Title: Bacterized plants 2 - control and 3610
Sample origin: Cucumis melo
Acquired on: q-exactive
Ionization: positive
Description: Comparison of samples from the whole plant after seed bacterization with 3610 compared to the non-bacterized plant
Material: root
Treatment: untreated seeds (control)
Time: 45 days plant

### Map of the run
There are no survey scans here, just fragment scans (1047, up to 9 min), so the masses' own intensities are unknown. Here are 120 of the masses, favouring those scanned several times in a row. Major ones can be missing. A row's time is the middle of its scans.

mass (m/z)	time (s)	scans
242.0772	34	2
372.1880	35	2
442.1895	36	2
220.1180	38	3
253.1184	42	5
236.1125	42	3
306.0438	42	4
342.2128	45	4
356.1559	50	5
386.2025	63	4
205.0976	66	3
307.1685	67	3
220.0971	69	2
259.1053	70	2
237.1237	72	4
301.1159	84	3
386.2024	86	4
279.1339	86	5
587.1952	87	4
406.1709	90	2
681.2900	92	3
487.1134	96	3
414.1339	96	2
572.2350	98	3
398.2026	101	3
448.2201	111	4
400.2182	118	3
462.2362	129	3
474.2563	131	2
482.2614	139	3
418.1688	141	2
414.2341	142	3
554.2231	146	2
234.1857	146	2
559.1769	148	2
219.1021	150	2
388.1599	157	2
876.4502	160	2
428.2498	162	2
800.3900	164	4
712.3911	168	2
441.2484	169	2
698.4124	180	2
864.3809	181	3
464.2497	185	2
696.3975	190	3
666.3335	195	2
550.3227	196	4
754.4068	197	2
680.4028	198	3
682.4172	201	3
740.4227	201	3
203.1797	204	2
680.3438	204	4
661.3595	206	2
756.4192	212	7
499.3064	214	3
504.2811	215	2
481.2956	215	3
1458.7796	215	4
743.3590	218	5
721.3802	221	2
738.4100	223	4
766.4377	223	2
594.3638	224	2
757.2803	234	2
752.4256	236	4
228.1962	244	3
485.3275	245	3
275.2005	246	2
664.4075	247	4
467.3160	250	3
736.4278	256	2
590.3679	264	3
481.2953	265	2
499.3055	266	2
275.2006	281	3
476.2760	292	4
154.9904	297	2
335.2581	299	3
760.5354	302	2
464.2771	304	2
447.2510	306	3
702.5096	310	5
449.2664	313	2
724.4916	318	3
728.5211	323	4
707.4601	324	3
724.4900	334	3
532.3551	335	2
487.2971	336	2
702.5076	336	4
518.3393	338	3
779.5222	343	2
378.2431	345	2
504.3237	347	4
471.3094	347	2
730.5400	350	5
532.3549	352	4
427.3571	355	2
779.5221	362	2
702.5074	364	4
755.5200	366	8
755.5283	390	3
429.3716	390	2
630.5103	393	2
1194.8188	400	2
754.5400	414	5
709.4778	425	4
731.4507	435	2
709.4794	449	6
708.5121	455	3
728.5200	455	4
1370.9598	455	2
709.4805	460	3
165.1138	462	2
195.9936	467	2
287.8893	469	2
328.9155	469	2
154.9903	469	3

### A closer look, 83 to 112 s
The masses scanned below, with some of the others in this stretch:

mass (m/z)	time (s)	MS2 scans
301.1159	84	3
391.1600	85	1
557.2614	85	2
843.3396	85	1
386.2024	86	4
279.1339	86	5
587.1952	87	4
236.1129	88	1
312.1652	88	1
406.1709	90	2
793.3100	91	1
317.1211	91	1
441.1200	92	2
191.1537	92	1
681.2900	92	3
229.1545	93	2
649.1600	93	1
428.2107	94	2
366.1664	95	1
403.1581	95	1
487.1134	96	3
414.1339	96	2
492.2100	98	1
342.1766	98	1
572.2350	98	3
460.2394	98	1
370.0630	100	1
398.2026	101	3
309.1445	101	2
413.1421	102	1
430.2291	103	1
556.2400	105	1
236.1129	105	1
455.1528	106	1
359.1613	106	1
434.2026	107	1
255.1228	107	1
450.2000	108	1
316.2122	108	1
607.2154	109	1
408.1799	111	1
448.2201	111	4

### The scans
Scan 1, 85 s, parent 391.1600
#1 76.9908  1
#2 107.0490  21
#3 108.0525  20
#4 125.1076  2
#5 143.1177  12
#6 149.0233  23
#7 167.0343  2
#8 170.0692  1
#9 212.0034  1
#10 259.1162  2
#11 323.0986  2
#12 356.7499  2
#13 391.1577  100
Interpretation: Likely formula C15H28O10 ([M+Na]+, ion C15H28NaO10+). Another ion of the same compound would help confirm this.
Peak formulas, by exact mass: 107.0490 C7H7O+; 149.0233 C8H5O3+; 167.0343 C8H7O4+; 259.1162 C10H20NaO6+; 391.1577 C15H28NaO10+ (precursor)

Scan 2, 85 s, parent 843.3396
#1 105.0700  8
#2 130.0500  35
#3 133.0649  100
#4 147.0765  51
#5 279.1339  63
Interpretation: Low-mass fragments fit 147.0765 C5H11N2O3+, 130.0500 C5H8NO3+, 105.0700 C8H9+. Formula: undetermined. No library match.

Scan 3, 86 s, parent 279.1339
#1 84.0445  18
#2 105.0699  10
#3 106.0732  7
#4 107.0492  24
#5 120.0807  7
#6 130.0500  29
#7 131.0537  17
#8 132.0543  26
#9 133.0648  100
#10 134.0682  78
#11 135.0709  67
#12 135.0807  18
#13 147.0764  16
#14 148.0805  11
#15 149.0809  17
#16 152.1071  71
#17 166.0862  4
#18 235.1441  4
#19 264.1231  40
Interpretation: Likely formula C14H18N2O4 ([M+H]+, ion C14H19N2O4+). Likely class: Carboxylic acids and derivatives. This scan alone may not settle the call.
Chance of each structure for C14H18N2O4 [M+H]+: NC(=O)CCC(NCC=Cc1ccc(O)cc1)C(=O)O (in silico) (0.07); NC(CCC(=O)NC1CCOc2ccccc21)C(=O)O (in silico) (0.04); none of these (0.89)
Peak formulas, by exact mass: 84.0445 C4H6NO+; 105.0699 C8H9+; 107.0492 C7H7O+; 120.0807 C8H10N+; 130.0500 C5H8NO3+; 133.0648 C9H9O+; 135.0807 C9H11O+; 147.0764 C5H11N2O3+; 149.0809 C6H13O4+; 152.1071 C9H14NO+; 166.0862 C9H12NO2+; 235.1441 C13H19N2O2+

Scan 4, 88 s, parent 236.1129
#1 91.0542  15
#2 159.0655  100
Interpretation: Likely triacetin, CC(=O)OCC(COC(C)=O)OC(C)=O (C9H14O6, [M+NH4]+).
Chance of each structure for C9H14O6 [M+NH4]+: triacetin, CC(=O)OCC(COC(C)=O)OC(C)=O (0.87); 1,1-diacetyloxypropan-2-yl acetate, CC(=O)OC(C)C(OC(C)=O)OC(C)=O (0.04); none of these (0.09)
Peak formulas, by exact mass: 91.0542 C7H7+; 159.0655 C7H11O4+

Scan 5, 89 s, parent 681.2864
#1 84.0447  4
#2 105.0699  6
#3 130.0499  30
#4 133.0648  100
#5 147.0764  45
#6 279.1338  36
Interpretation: Low-mass fragments fit 147.0764 C5H11N2O3+, 130.0499 C5H8NO3+, 105.0699 C8H9+. Ranked ion formulas (unconfirmed): C32H45N2O14+, score 0.18. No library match.

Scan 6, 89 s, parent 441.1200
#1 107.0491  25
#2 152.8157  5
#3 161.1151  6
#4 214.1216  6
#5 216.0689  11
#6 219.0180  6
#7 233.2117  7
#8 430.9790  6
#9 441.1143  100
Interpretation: Low-mass fragments fit 107.0491 C7H7O+. Ranked ion formulas (unconfirmed): C24H17N4O5+, score 0.21. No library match.

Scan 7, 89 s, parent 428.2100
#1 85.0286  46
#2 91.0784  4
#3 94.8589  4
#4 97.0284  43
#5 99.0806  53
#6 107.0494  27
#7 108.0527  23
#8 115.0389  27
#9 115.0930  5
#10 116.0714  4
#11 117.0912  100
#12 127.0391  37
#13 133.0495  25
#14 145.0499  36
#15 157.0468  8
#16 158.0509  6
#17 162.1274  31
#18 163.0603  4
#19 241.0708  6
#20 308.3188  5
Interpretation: Low-mass fragments fit 162.1274 C11H16N+, 127.0391 C6H7O3+, 117.0912 C6H13O2+, 115.0389 C5H7O3+, 107.0494 C7H7O+, 99.0806 C6H11O+, 97.0284 C5H5O2+, 85.0286 C4H5O2+. Formula: undetermined. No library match.

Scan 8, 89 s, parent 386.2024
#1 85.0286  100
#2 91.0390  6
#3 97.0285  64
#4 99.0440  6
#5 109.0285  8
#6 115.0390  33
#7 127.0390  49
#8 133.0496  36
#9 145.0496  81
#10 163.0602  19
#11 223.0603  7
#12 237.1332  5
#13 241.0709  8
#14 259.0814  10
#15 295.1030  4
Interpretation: Likely formula C15H28O10 ([M+NH4]+, ion C15H32NO10+).
Chance of each structure for C15H28O10 [M+NH4]+: CCCCOC1OC(COC2OCC(O)C(O)C2O)C(O)C(O)C1O (in silico) (0.07); CCC(C)OC1OC(COC2OCC(O)C(O)C2O)C(O)C(O)C1O (in silico) (0.05); CC(C)COC1OC(COC2OCC(O)C(O)C2O)C(O)C(O)C1O (in silico) (0.04); none of these (0.84)
Peak formulas, by exact mass: 85.0286 C4H5O2+; 91.0390 C3H7O3+; 97.0285 C5H5O2+; 99.0440 C5H7O2+; 109.0285 C6H5O2+; 115.0390 C5H7O3+; 127.0390 C6H7O3+; 133.0496 C5H9O4+; 145.0496 C6H9O4+; 163.0602 C6H11O5+; 237.1332 C10H21O6+

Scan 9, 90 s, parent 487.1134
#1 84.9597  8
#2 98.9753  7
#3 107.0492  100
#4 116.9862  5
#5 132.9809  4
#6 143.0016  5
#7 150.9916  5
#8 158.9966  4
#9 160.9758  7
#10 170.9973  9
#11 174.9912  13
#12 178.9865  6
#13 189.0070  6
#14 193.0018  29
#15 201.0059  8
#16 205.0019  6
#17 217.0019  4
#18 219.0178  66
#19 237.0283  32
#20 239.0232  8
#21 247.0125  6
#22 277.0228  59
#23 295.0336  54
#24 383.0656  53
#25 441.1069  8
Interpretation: Low-mass fragments fit 107.0492 C7H7O+. Ranked ion formulas (unconfirmed): C18H23N4O10S+, score 0.38. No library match.

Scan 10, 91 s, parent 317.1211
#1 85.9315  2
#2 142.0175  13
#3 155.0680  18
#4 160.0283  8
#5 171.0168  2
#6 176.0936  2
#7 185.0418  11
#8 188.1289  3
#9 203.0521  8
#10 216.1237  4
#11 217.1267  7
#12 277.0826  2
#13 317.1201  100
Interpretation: Likely formula C12H22O8 ([M+Na]+, ion C12H22NaO8+).
Peak formulas, by exact mass: 155.0680 C6H12NaO3+; 185.0418 C6H10NaO5+; 203.0521 C6H12NaO6+; 317.1201 C12H22NaO8+ (precursor)

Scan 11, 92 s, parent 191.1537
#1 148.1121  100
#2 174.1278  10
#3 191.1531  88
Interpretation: Likely formula C12H18N2 ([M+H]+, ion C12H19N2+).
Chance of each structure for C12H18N2 [M+H]+: 1-(2,3-dimethylphenyl)piperazine, Cc1cccc(N2CCNCC2)c1C (0.08); 1-(3,4-dimethylphenyl)piperazine, Cc1ccc(N2CCNCC2)cc1C (0.06); 1-(3,5-dimethylphenyl)piperazine, Cc1cc(C)cc(N2CCNCC2)c1 (0.05); none of these (0.81)
Peak formulas, by exact mass: 148.1121 C10H14N+; 174.1278 C12H16N+; 191.1531 C12H19N2+ (precursor)

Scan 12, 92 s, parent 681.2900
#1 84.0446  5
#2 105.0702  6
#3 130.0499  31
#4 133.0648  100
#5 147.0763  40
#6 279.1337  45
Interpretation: Low-mass fragments fit 147.0763 C5H11N2O3+, 130.0499 C5H8NO3+, 105.0702 C8H9+. Formula: undetermined. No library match.

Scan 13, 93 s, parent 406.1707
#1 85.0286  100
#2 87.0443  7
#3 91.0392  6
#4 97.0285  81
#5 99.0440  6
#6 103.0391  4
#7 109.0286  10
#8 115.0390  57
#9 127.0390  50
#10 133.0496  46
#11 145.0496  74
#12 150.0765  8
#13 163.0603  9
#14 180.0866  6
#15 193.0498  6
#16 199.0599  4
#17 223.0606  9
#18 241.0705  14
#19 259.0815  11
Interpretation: Likely formula C17H24O10 ([M+NH4]+, ion C17H28NO10+).
Chance of each structure for C17H24O10 [M+NH4]+: OC1COC(OCC2OC(Oc3ccccc3)C(O)C(O)C2O)C(O)C1O (0.43); OCC1OC(OCC2OC(Oc3ccccc3)C(O)C(O)C2O)C(O)C1O (0.22); OCC1(O)COC(OCC2OC(Oc3ccccc3)C(O)C(O)C2O)C1O (0.04); none of these (0.31)
Peak formulas, by exact mass: 85.0286 C4H5O2+; 87.0443 C4H7O2+; 91.0392 C3H7O3+; 97.0285 C5H5O2+; 99.0440 C5H7O2+; 103.0391 C4H7O3+; 109.0286 C6H5O2+; 115.0390 C5H7O3+; 127.0390 C6H7O3+; 133.0496 C5H9O4+; 145.0496 C6H9O4+; 150.0765 C5H12NO4+; 163.0603 C6H11O5+; 180.0866 C6H14NO5+; 193.0498 C10H9O4+; 199.0599 C9H11O5+; 223.0606 C11H11O5+; 241.0705 C11H13O6+; 259.0815 C11H15O7+

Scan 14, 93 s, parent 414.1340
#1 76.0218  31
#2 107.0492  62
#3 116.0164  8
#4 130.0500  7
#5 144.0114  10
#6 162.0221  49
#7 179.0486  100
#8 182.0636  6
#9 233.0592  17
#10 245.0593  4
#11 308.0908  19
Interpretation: Tentatively S-(4-Hydroxybenzyl)glutathione, NC(CCC(=O)NC(CSCc1ccc(O)cc1)C(=O)NCC(=O)O)C(=O)O or a related isomer (C17H23N3O7S, [M+H]+). Likely class: Carboxylic acids and derivatives.
Chance of each structure for C17H23N3O7S [M+H]+: S-(4-Hydroxybenzyl)glutathione, NC(CCC(=O)NC(CSCc1ccc(O)cc1)C(=O)NCC(=O)O)C(=O)O (0.17); NC(CCC(=O)NC(CSCc1ccccc1O)C(=O)NCC(=O)O)C(=O)O (0.03); none of these (0.80)
Peak formulas, by exact mass: 76.0218 C2H6NS+; 107.0492 C7H7O+; 116.0164 C4H6NOS+; 130.0500 C5H8NO3+; 144.0114 C5H6NO2S+; 162.0221 C5H8NO3S+; 182.0636 C9H12NOS+; 245.0593 C9H13N2O4S+; 308.0908 C10H18N3O6S+

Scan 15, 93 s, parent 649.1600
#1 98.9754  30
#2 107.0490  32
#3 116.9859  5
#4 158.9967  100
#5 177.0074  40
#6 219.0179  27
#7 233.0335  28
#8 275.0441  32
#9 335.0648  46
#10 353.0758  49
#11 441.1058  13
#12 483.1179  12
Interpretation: Ranked ion formulas (unconfirmed): C30H35O12P2+, score 0.14. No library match.

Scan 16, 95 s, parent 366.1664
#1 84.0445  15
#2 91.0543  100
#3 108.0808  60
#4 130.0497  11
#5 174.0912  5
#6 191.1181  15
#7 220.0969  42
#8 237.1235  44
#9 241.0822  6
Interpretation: Likely formula C17H23N3O6 ([M+H]+, ion C17H24N3O6+). Likely class: Carboxylic acids and derivatives.
Chance of each structure for C17H23N3O6 [M+H]+: NC(CCC(=O)NC(CCC(=O)NCc1ccccc1)C(=O)O)C(=O)O (in silico) (0.23); none of these (0.77)
Peak formulas, by exact mass: 84.0445 C4H6NO+; 91.0543 C7H7+; 108.0808 C7H10N+; 130.0497 C5H8NO3+; 174.0912 C11H12NO+; 191.1181 C11H15N2O+; 220.0969 C12H14NO3+; 237.1235 C12H17N2O3+; 241.0822 C10H13N2O5+

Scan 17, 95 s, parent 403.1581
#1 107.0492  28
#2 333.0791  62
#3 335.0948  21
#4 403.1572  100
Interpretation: Tentatively C=C(C)CCOC1OC(COC2OCC(O)C(O)C2O)C(O)C(O)C1O or a related isomer (C16H28O10, [M+Na]+). Likely class: Fatty Acyls. Another ion of the same compound would help confirm this.
Peak formulas, by exact mass: 107.0492 C7H7O+; 333.0791 C11H18NaO10+; 335.0948 C11H20NaO10+; 403.1572 C16H28NaO10+ (precursor)

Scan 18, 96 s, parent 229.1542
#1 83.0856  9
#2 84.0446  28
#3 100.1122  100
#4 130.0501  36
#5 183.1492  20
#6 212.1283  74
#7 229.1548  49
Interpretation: Likely formula C11H20N2O3 ([M+H]+, ion C11H21N2O3+). Likely class: Carboxylic acids and derivatives.
Chance of each structure for C11H20N2O3 [M+H]+: 2-amino-5-(cyclohexylamino)-5-oxopentanoic acid, NC(CCC(=O)NC1CCCCC1)C(=O)O (0.49); none of these (0.51)
Peak formulas, by exact mass: 83.0856 C6H11+; 84.0446 C4H6NO+; 100.1122 C6H14N+; 130.0501 C5H8NO3+; 183.1492 C10H19N2O+; 212.1283 C11H18NO3+; 229.1548 C11H21N2O3+ (precursor)

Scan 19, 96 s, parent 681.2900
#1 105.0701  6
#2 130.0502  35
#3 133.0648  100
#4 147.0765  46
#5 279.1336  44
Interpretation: Low-mass fragments fit 147.0765 C5H11N2O3+, 130.0502 C5H8NO3+, 105.0701 C8H9+. Formula: undetermined. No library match.

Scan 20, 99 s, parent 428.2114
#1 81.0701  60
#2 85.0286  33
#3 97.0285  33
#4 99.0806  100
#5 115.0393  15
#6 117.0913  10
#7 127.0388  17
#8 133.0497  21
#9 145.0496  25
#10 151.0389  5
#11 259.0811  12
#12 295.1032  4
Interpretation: Low-mass fragments fit 117.0913 C6H13O2+, 115.0393 C5H7O3+, 99.0806 C6H11O+, 97.0285 C5H5O2+, 85.0286 C4H5O2+, 81.0701 C6H9+. Ranked ion formulas (unconfirmed): C21H34NO6S+, score 0.45; C17H34NO11+, score 0.10. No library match. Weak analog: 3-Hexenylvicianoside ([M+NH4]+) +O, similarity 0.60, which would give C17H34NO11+.

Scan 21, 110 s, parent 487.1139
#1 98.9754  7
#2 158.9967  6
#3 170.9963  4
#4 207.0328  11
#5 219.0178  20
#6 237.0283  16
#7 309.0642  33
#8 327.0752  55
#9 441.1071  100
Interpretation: Likely metal adduct ion.

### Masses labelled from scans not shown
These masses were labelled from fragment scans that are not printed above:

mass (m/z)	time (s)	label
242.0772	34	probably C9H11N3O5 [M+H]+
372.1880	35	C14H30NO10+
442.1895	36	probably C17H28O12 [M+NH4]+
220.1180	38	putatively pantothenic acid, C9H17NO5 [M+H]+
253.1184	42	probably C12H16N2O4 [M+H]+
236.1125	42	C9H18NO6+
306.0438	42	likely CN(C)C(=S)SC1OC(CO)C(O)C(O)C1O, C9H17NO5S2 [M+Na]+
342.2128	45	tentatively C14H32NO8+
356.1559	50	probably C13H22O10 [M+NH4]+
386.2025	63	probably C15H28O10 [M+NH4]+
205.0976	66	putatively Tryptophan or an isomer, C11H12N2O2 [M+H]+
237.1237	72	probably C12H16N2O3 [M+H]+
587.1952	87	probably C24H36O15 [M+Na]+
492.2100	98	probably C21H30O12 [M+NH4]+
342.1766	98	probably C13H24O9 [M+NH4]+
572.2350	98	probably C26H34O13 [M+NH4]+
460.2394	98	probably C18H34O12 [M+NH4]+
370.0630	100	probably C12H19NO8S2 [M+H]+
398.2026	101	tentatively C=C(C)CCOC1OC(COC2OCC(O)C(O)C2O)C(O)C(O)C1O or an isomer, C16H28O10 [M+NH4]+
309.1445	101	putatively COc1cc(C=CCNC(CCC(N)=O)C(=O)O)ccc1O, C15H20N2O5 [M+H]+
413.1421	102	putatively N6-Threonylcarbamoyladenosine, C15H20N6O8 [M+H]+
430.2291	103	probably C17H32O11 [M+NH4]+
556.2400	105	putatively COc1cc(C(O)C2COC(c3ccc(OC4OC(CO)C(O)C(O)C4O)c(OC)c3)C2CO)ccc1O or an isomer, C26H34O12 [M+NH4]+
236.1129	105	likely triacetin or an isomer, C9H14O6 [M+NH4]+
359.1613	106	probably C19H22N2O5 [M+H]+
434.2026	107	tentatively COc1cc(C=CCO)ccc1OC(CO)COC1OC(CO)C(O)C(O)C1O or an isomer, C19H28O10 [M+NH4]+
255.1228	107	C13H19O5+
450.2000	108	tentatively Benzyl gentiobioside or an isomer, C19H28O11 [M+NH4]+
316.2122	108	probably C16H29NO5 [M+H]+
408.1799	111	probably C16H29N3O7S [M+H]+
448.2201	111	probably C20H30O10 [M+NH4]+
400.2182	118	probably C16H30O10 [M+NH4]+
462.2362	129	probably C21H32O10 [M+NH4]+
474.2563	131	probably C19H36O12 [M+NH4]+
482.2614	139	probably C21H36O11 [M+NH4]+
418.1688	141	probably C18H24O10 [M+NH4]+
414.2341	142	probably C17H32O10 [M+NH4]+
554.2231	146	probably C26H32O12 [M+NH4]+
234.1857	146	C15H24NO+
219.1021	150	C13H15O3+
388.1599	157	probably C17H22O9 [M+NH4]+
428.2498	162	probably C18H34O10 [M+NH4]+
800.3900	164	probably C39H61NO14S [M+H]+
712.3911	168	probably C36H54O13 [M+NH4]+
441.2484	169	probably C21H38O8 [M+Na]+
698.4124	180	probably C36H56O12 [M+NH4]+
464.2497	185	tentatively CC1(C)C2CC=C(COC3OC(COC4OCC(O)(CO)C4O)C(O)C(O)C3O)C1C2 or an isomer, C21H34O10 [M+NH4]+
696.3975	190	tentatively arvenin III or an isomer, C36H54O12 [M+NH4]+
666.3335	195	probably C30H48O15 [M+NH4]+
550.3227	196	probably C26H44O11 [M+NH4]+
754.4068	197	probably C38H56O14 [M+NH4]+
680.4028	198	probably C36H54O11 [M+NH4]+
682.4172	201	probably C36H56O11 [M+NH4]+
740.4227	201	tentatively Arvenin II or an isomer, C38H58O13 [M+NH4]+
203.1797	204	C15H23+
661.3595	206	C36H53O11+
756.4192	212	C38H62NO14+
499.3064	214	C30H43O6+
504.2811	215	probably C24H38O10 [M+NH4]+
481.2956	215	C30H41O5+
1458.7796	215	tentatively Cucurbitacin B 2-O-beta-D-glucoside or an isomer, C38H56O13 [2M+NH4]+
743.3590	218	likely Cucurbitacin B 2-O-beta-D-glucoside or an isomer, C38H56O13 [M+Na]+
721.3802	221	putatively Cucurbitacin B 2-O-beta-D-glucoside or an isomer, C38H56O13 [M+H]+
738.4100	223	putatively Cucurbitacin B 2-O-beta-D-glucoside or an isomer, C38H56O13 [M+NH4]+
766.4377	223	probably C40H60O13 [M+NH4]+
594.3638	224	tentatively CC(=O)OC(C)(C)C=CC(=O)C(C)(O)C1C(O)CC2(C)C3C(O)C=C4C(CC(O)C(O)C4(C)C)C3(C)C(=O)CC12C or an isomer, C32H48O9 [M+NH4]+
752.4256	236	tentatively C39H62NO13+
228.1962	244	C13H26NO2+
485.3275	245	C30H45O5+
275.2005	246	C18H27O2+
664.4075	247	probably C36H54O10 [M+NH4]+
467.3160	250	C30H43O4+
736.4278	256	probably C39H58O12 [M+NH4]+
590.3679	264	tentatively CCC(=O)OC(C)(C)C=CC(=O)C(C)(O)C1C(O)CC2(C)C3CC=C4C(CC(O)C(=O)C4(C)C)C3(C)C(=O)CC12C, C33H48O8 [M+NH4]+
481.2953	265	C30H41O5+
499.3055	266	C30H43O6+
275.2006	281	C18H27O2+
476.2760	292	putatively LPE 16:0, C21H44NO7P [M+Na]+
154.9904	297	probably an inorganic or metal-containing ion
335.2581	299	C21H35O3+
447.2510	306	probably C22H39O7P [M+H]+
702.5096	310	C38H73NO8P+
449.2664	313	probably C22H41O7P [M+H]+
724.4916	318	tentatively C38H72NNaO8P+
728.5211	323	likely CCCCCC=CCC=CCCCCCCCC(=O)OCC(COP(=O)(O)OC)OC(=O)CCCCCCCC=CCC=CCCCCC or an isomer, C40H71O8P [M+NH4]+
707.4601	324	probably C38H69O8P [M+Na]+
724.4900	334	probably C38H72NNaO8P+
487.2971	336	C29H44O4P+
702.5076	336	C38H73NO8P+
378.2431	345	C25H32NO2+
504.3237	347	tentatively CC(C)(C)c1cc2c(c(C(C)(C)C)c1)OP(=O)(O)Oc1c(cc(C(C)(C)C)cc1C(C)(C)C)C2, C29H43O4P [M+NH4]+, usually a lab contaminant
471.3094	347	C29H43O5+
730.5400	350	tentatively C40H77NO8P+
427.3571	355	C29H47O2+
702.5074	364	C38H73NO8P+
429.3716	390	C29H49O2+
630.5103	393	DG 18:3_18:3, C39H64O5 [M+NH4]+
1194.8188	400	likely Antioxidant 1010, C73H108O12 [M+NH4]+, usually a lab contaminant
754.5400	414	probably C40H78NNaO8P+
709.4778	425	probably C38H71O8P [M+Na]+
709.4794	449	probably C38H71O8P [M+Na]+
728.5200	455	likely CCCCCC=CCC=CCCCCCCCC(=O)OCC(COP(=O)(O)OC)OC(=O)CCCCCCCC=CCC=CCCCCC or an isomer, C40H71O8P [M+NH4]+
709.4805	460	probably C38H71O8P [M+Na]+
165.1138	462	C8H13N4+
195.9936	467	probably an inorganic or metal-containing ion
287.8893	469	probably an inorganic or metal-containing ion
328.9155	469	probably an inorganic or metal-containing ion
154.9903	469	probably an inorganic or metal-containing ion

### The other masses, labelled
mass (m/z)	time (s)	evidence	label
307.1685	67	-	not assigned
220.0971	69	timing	probably [M+H-NH3]+ of the molecule that gives 237.1237 (C12H16N2O3)
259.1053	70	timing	probably [M+Na]+ of the molecule that gives 237.1237 (C12H16N2O3)
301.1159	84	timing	probably [M+Na]+ of the molecule that gives 279.1339 (C14H18N2O4)
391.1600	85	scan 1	probably C15H28O10 [M+Na]+
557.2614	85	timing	probably [2M+H]+ of the molecule that gives 279.1339 (C14H18N2O4)
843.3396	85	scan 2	not assigned
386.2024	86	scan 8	probably C15H28O10 [M+NH4]+
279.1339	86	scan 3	probably C14H18N2O4 [M+H]+
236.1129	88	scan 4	likely triacetin, C9H14O6 [M+NH4]+
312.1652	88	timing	probably [M+NH4]+ of the molecule that gives 317.1211 (C12H22O8)
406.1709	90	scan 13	probably C17H24O10 [M+NH4]+
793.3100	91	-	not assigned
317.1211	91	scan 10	probably C12H22O8 [M+Na]+
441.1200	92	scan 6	not assigned
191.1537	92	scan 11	probably C12H18N2 [M+H]+
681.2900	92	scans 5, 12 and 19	not assigned
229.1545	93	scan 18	probably C11H20N2O3 [M+H]+
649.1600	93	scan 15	not assigned
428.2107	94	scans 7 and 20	not assigned
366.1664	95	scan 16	probably C17H23N3O6 [M+H]+
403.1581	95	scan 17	tentatively C=C(C)CCOC1OC(COC2OCC(O)C(O)C2O)C(O)C(O)C1O or an isomer, C16H28O10 [M+Na]+
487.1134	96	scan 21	probably a metal adduct ion
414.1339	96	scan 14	tentatively S-(4-Hydroxybenzyl)glutathione or an isomer, C17H23N3O7S [M+H]+
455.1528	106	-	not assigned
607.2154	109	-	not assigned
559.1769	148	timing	probably [M+Na]+ of the molecule that gives 554.2231 (C26H32O12)
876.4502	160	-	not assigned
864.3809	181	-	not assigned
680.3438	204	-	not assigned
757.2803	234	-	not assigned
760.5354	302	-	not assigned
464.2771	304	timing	probably [M+NH4]+ of the molecule that gives 447.2510 (C22H39O7P)
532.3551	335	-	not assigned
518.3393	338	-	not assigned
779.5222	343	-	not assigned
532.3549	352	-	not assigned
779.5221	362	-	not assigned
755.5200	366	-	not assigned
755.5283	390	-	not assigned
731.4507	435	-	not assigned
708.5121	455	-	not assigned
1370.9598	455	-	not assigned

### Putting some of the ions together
- At 72 s, 3 masses probably come from one molecule, C12H16N2O3: 237.1237 [M+H]+, 259.1053 [M+Na]+ and 220.0971 [M+H-NH3]+.
- At 86 s, 3 masses probably come from one molecule, C14H18N2O4: 279.1339 [M+H]+, 301.1159 [M+Na]+ and 557.2614 [2M+H]+.
- At 91 s, 2 masses probably come from one molecule, C12H22O8: 317.1211 [M+Na]+ and 312.1652 [M+NH4]+.
- At 146 s, 2 masses probably come from one molecule, C26H32O12: 554.2231 [M+NH4]+ and 559.1769 [M+Na]+.
- At 306 s, 2 masses probably come from one molecule, C22H39O7P: 447.2510 [M+H]+ and 464.2771 [M+NH4]+.